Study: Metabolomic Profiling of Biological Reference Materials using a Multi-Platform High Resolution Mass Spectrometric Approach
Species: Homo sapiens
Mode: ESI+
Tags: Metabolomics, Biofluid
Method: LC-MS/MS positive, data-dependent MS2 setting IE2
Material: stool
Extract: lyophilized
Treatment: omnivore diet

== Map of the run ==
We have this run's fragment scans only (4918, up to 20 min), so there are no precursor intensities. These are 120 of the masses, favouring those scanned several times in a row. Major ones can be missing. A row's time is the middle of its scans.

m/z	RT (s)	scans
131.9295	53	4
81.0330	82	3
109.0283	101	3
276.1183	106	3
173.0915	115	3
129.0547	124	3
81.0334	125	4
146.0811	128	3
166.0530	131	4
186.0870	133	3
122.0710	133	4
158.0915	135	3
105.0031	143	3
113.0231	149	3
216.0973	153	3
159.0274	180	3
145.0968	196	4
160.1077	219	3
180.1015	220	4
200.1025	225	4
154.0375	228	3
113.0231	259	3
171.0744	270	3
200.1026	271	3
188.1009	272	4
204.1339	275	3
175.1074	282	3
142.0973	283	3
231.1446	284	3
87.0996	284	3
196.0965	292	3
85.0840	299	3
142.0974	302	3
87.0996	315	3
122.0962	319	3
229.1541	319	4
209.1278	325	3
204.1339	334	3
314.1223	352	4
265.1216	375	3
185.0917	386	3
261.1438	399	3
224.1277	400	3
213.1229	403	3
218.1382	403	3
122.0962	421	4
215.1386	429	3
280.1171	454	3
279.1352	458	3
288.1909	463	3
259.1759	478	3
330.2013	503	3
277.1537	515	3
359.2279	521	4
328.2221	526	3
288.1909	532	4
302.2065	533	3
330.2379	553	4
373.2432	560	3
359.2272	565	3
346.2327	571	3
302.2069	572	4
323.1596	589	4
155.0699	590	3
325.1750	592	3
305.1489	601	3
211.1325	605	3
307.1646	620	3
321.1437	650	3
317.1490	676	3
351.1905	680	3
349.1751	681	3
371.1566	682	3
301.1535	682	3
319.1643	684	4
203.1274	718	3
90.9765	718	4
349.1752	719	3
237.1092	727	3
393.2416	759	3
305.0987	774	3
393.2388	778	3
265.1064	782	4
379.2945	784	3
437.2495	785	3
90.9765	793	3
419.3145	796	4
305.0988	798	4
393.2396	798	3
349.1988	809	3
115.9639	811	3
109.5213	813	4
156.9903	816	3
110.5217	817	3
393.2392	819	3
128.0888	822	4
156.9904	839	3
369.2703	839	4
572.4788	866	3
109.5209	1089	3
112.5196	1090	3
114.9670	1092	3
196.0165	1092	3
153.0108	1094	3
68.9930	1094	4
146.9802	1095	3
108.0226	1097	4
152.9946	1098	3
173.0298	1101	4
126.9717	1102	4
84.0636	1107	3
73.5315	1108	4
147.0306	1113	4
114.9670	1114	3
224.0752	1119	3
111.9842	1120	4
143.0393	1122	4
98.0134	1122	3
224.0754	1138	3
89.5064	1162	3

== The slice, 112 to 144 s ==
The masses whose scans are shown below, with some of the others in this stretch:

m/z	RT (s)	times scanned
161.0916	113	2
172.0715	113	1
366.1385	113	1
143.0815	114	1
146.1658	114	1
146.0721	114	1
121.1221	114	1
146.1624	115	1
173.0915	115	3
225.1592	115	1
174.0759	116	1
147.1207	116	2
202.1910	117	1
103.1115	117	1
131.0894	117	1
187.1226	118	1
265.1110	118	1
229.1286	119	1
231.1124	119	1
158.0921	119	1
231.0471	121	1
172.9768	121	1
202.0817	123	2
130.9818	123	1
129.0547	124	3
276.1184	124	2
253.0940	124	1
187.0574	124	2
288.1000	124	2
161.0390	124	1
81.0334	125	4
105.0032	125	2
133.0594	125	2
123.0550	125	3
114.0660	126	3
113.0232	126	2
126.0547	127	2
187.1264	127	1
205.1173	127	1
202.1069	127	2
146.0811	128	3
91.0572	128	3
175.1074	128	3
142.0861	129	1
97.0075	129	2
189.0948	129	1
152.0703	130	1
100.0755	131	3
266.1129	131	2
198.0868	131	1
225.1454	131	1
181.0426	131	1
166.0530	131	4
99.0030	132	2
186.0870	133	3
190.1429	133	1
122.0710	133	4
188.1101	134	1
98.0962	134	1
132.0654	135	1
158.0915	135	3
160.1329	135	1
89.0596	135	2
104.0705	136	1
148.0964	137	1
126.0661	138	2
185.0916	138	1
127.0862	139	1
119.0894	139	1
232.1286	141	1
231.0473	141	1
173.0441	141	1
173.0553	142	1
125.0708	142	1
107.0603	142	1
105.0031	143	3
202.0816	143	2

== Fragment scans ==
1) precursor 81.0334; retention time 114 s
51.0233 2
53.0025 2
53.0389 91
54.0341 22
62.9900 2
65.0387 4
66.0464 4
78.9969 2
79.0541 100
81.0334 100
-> Ion formula C5H5O+; adduct and structure open.

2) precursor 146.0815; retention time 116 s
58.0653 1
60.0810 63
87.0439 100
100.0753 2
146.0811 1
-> C6H12NO3+; most likely C6H11NO3 as [M+H]+. No structure assigned.
Annotated peaks: 60.0810 C3H10N+ (loss of C3H2O3); 87.0439 C4H7O2+ (loss of C2H5NO); 146.0811 C6H12NO3+ precursor

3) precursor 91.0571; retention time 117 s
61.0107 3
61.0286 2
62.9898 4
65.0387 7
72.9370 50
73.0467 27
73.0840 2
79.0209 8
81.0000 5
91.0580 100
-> Losses from the precursor: H2O to 73.0467. No formula scored well. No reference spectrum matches.

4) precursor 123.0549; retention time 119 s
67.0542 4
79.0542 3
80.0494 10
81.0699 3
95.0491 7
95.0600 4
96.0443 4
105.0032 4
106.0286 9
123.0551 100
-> C6H7N2O+; most likely C6H6N2O as [M+H]+. No structure assigned.
Annotated peaks: 67.0542 C5H7+ (loss of CN2O); 80.0494 C5H6N+ (loss of HNCO); 95.0600 C5H7N2+ (loss of CO); 96.0443 C5H6NO+ (loss of HCN); 106.0286 C6H4NO+ (loss of NH3); 123.0551 C6H7N2O+ precursor
Ranked candidates for C6H6N2O [M+H]+: Nicotinamide, NC(=O)c1cccnc1, p=41%; 2-amino-4-iminocyclohexa-2,5-dien-1-one, N=C1C=CC(=O)C(N)=C1, p=9%; 3-amino-4-iminocyclohexa-2,5-dien-1-one, N=C1C=CC(=O)C=C1N, p=7%; Isonicotinamide, NC(=O)c1ccncc1, p=6%; something else, p=37%

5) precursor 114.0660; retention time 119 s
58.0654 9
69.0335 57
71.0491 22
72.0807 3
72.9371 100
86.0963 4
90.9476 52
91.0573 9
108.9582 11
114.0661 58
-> C4H8N3O+; most likely C4H7N3O as [M+H]+. No structure assigned.

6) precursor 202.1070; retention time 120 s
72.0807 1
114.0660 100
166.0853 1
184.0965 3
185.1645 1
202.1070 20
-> Ion formula C9H16NO4+; adduct and structure open. A better scan would help confirm this.

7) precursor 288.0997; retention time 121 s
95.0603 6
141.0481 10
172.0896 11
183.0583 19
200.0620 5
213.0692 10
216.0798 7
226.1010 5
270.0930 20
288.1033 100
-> By mass alone: 95.0603 C5H7N2+. No formula scored well. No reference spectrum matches.

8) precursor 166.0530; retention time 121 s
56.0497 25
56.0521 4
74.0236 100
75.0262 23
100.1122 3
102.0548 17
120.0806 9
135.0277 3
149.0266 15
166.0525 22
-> Level 2: Methionine sulfoxide | C5H11NO3S | [M+H]+ | CS(=O)CCC(N)C(=O)O.
Annotated peaks: 56.0497 C3H6N+ (loss of C2H6O3S); 74.0236 C2H4NO2+ (loss of C3H8OS); 102.0548 C4H8NO2+ from *CCC(N)C(=O)O; 149.0266 C5H9O3S+ (loss of NH3); 166.0525 C5H12NO3S+ precursor

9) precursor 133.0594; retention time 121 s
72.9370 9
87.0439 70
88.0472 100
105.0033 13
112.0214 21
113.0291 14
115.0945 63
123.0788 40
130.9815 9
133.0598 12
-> By mass alone: 87.0439 C4H7O2+. No formula scored well. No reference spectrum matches.

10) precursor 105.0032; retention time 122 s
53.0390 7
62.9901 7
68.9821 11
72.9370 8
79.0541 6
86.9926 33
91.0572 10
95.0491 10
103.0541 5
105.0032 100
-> Losses from the precursor: H2O to 86.9926, 2 H2O to 68.9821. No formula scored well. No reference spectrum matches.

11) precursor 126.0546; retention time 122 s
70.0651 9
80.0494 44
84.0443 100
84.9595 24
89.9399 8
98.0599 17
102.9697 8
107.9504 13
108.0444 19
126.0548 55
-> Ion formula C6H8NO2+; adduct and structure open.
Annotated peaks: 70.0651 C4H8N+ (loss of C2O2); 80.0494 C5H6N+ (loss of CH2O2); 84.0443 C4H6NO+ (loss of C2H2O); 98.0599 C5H8NO+ (loss of CO); 108.0444 C6H6NO+ (loss of H2O); 126.0548 C6H8NO2+ precursor

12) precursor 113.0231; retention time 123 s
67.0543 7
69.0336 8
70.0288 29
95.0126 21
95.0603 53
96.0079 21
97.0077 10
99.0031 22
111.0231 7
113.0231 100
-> C5H5O3+; most likely C5H4O3 as [M+H]+. No structure assigned.

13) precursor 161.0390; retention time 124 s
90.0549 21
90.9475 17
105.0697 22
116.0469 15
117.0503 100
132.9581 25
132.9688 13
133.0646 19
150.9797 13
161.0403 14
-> Losses from the precursor: CO2 to 117.0503. No formula scored well. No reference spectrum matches.

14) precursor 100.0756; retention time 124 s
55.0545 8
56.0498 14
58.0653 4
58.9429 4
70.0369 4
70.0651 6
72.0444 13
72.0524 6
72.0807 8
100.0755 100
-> Ion formula C5H10NO+; adduct and structure open.
Annotated peaks: 55.0545 C4H7+ (loss of CH3NO); 56.0498 C3H6N+ (loss of C2H4O); 58.0653 C3H8N+ (loss of C2H2O); 70.0651 C4H8N+ (loss of CH2O); 72.0444 C3H6NO+ (loss of C2H4); 72.0807 C4H10N+ (loss of CO); 100.0755 C5H10NO+ precursor

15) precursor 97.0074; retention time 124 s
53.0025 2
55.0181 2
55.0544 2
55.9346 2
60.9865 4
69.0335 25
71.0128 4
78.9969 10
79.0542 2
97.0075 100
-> Losses from the precursor: H2O to 78.9969, 2 H2O to 60.9865. No formula scored well. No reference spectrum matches.

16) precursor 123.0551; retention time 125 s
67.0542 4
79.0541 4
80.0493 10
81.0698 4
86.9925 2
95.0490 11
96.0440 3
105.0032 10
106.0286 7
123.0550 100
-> Ion formula C6H7N2O+; adduct and structure open. A better scan would help confirm this.

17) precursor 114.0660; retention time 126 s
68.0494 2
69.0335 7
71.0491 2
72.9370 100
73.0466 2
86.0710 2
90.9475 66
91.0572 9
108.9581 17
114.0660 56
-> Ion formula C4H8N3O+; adduct and structure open. A better scan would help confirm this. Some main peaks are unassigned, so the spectrum may be mixed.

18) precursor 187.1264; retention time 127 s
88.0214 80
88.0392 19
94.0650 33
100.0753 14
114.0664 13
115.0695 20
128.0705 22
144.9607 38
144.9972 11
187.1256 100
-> No formula scored well. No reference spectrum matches.

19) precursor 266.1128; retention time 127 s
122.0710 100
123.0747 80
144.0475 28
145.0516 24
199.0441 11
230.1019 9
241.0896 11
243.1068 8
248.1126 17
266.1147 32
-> Best ion formula, uncertain: C12H16N3O4+. The call may need more than this one scan.

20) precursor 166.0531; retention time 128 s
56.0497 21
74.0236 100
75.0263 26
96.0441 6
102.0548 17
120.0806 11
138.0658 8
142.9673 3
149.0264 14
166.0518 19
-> [M+H]+ of Methionine sulfoxide (C5H11NO3S); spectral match. CS(=O)CCC(N)C(=O)O Isomers are not excluded.
Annotated peaks: 56.0497 C3H6N+ (loss of C2H6O3S); 74.0236 C2H4NO2+ (loss of C3H8OS); 102.0548 C4H8NO2+ from *CCC(N)C(=O)O; 149.0264 C5H9O3S+ (loss of NH3); 166.0518 C5H12NO3S+ precursor

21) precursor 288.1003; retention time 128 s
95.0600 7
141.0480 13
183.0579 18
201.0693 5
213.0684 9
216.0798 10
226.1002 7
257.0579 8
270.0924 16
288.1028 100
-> Losses from the precursor: CH5N to 257.0579, C2H5NO2 to 213.0684. By mass alone: 95.0600 C5H7N2+. No formula scored well. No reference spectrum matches.

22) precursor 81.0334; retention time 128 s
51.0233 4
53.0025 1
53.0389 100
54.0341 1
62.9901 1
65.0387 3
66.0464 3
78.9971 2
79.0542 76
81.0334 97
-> Ion formula C5H5O+; adduct and structure open.
Annotated peaks: 53.0389 C4H5+ (loss of CO); 81.0334 C5H5O+ precursor

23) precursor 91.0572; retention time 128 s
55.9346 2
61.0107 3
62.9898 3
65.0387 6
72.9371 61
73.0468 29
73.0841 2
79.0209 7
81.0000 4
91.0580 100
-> Losses from the precursor: H2O to 73.0468. No formula scored well. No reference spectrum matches.

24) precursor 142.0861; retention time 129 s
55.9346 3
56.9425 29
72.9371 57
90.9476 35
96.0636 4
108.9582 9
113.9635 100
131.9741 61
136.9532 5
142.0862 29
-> Best ion formula, uncertain: C7H12NO2+. Some main peaks are unassigned, so the spectrum may be mixed.

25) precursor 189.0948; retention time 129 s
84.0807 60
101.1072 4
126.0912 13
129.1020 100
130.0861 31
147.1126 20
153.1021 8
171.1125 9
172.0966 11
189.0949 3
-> By mass alone: 126.0912 C7H12NO+. No formula scored well. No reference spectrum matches.

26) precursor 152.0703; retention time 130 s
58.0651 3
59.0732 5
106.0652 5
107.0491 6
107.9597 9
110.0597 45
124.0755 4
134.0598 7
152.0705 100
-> Likely Acetaminophen, CC(=O)Nc1ccc(O)cc1 (C8H9NO2, [M+H]+).
Annotated peaks: 106.0652 C7H8N+ (loss of CH2O2); 107.0491 C7H7O+ (loss of CH3NO); 110.0597 C6H8NO+ (loss of C2H2O); 124.0755 C7H10NO+ (loss of CO); 134.0598 C8H8NO+ (loss of H2O); 152.0705 C8H10NO2+ precursor
Ranked candidates for C8H9NO2 [M+H]+: Acetaminophen, CC(=O)Nc1ccc(O)cc1, p=71%; something else, p=29%

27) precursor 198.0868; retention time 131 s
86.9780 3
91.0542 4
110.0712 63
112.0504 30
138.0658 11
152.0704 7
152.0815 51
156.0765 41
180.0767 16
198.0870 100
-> Tentatively N-Acetylhistidine, CC(=O)NC(Cc1cnc[nH]1)C(=O)O (C8H11N3O3, [M+H]+).
Annotated peaks: 91.0542 C7H7+ (loss of CH5N3O3); 110.0712 C5H8N3+ (loss of C3H4O3); 112.0504 C4H6N3O+ (loss of C4H6O2); 138.0658 C6H8N3O+ (loss of C2H4O2); 152.0815 C7H10N3O+ (loss of CH2O2); 156.0765 C6H10N3O2+ (loss of C2H2O); 180.0767 C8H10N3O2+ (loss of H2O); 198.0870 C8H12N3O3+ precursor
Ranked candidates for C8H11N3O3 [M+H]+: N-Acetylhistidine, CC(=O)NC(Cc1cnc[nH]1)C(=O)O, p=52%; something else, p=48%

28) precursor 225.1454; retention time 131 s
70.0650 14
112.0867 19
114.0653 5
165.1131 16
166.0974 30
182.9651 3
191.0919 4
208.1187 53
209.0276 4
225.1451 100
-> C9H17N6O+; most likely C9H16N6O as [M+H]+. No structure assigned.
Annotated peaks: 70.0650 C4H8N+ (loss of C5H9N5O); 112.0867 C5H10N3+ (loss of C4H7N3O); 114.0653 C4H8N3O+ (loss of C5H9N3); 165.1131 C8H13N4+ (loss of CH4N2O); 166.0974 C8H12N3O+ (loss of CH5N3); 208.1187 C9H14N5O+ (loss of NH3); 225.1451 C9H17N6O+ precursor
Ranked candidates for C9H16N6O [M+H]+: 12,12-Dideoxydecarbamoylsaxitoxin, N=C1NC2C(CO)NC(=N)N3CCCC23N1, p=10%; CC1NC(=N)N2CCC(O)C23NC(=N)NC13, p=7%; CN1C(=N)NC(=O)C1=CCCCNC(=N)N (in silico), p=5%; something else, p=78%

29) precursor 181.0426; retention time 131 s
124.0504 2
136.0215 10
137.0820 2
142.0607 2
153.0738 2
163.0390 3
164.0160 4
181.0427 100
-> C8H9N2OS+; most likely C8H8N2OS as [M+H]+. No structure assigned.
Annotated peaks: 136.0215 C7H6NS+ (loss of CH3NO); 164.0160 C8H6NOS+ (loss of NH3); 181.0427 C8H9N2OS+ precursor

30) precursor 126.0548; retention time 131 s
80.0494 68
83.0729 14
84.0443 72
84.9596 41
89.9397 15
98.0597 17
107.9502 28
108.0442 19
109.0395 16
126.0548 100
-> Ion formula C6H8NO2+; adduct and structure open.
Annotated peaks: 80.0494 C5H6N+ (loss of CH2O2); 84.0443 C4H6NO+ (loss of C2H2O); 98.0597 C5H8NO+ (loss of CO); 108.0442 C6H6NO+ (loss of H2O); 126.0548 C6H8NO2+ precursor

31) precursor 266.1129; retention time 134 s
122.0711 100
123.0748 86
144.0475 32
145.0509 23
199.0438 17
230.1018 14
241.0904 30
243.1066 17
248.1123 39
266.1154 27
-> Best ion formula, uncertain: C12H16N3O4+. The call may need more than this one scan. Some main peaks are unassigned, so the spectrum may be mixed.

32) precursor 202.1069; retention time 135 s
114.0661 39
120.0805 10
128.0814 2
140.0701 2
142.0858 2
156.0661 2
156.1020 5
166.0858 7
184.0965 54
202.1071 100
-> C9H16NO4+; most likely C9H15NO4 as [M+H]+. No structure assigned.
Annotated peaks: 120.0805 C8H10N+; 140.0701 C7H10NO2+ (loss of C2H6O2); 142.0858 C7H12NO2+ (loss of C2H4O2); 156.1020 C8H14NO2+ (loss of CH2O2); 166.0858 C9H12NO2+ (loss of 2 H2O); 184.0965 C9H14NO3+ (loss of H2O); 202.1071 C9H16NO4+ precursor

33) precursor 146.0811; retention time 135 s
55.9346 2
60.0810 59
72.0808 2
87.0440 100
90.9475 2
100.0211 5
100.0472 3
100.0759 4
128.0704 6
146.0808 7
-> C6H12NO3+; most likely C6H11NO3 as [M+H]+. No structure assigned.
Annotated peaks: 60.0810 C3H10N+ (loss of C3H2O3); 87.0440 C4H7O2+ (loss of C2H5NO); 100.0759 C5H10NO+ (loss of CH2O2); 128.0704 C6H10NO2+ (loss of H2O); 146.0808 C6H12NO3+ precursor

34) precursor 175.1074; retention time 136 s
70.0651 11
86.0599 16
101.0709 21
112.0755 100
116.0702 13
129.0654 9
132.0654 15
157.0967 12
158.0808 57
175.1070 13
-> C7H15N2O3+; most likely C7H14N2O3 as [M+H]+. No structure assigned.
Annotated peaks: 70.0651 C4H8N+ (loss of C3H7NO3); 86.0599 C4H8NO+ (loss of C3H7NO2); 101.0709 C4H9N2O+ (loss of C3H6O2); 112.0755 C6H10NO+ (loss of CH5NO2); 116.0702 C5H10NO2+ (loss of C2H5NO); 129.0654 C5H9N2O2+ (loss of C2H6O); 132.0654 C5H10NO3+ (loss of C2H5N); 157.0967 C7H13N2O2+ (loss of H2O); 158.0808 C7H12NO3+ (loss of NH3); 175.1070 C7H15N2O3+ precursor
Ranked candidates for C7H14N2O3 [M+H]+: N-Alpha-Acetyl-Ornithine, CC(=O)NC(CCCN)C(=O)O, p=20%; 4-amino-2-(propanoylamino)butanoic acid, CCC(=O)NC(CCN)C(=O)O, p=15%; something else, p=65%

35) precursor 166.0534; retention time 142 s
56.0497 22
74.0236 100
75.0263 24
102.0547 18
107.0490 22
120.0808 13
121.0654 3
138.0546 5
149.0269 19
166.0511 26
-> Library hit: Methionine sulfoxide; C5H11NO3S; [M+H]+; CS(=O)CCC(N)C(=O)O.
Annotated peaks: 56.0497 C3H6N+ (loss of C2H6O3S); 74.0236 C2H4NO2+ (loss of C3H8OS); 102.0547 C4H8NO2+ from *CCC(N)C(=O)O; 149.0269 C5H9O3S+ (loss of NH3); 166.0511 C5H12NO3S+ precursor

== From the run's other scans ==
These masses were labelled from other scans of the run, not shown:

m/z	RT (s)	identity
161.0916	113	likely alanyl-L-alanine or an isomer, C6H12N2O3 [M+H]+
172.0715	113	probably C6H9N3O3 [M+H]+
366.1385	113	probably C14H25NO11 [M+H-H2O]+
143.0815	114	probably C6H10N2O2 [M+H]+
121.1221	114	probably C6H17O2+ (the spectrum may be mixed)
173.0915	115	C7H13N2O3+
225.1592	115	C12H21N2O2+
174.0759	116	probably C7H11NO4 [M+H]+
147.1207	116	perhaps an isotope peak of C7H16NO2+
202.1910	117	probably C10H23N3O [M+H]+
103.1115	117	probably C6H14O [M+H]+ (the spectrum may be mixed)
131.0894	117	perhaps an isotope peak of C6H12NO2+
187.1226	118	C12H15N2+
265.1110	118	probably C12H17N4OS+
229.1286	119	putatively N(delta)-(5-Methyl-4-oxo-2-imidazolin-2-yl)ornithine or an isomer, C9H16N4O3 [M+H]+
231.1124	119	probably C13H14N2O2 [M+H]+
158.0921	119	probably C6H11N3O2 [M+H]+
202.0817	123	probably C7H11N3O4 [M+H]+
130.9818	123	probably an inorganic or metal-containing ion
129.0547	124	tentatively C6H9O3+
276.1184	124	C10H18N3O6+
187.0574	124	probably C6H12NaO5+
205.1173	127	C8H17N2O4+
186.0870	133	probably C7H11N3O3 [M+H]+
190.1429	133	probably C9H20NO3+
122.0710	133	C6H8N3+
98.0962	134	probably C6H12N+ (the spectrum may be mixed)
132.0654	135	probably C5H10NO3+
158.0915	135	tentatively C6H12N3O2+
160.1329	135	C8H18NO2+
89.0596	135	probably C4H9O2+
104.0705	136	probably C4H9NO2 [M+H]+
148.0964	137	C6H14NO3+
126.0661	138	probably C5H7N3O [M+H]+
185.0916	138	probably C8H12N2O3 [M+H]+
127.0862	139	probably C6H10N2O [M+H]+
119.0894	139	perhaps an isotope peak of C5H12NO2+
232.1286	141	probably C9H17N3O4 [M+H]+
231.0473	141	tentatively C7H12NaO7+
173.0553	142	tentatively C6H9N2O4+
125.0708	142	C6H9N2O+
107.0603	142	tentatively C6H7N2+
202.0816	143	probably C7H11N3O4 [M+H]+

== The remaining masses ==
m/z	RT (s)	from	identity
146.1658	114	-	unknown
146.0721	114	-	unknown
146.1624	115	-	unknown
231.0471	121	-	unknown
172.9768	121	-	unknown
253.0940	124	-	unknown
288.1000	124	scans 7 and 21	unknown
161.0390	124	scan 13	unknown
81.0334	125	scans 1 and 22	probably C5H5O+
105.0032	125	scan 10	unknown
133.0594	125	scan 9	unknown
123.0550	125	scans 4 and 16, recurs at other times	probably C6H6N2O [M+H]+ (perhaps background, or a peak's tail)
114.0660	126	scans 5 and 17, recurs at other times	probably C4H7N3O [M+H]+ (perhaps background, or a peak's tail)
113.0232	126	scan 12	probably C5H4O3 [M+H]+
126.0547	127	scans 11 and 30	C6H8NO2+
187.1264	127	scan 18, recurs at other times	unknown (perhaps background, or a peak's tail)
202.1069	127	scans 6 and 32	probably C9H15NO4 [M+H]+
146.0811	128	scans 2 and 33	probably C6H11NO3 [M+H]+
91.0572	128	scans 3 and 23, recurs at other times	unknown (perhaps background, or a peak's tail)
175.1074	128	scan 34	probably C7H14N2O3 [M+H]+
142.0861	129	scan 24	tentatively C7H12NO2+ (the spectrum may be mixed)
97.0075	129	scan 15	unknown
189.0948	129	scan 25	unknown
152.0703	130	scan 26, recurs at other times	likely Acetaminophen, C8H9NO2 [M+H]+ (perhaps background, or a peak's tail)
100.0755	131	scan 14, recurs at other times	C5H10NO+ (perhaps background, or a peak's tail)
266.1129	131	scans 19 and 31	tentatively C12H16N3O4+
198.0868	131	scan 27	tentatively N-Acetylhistidine, C8H11N3O3 [M+H]+
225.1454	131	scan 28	probably C9H16N6O [M+H]+
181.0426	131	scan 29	probably C8H8N2OS [M+H]+
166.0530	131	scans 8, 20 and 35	putatively Methionine sulfoxide, C5H11NO3S [M+H]+
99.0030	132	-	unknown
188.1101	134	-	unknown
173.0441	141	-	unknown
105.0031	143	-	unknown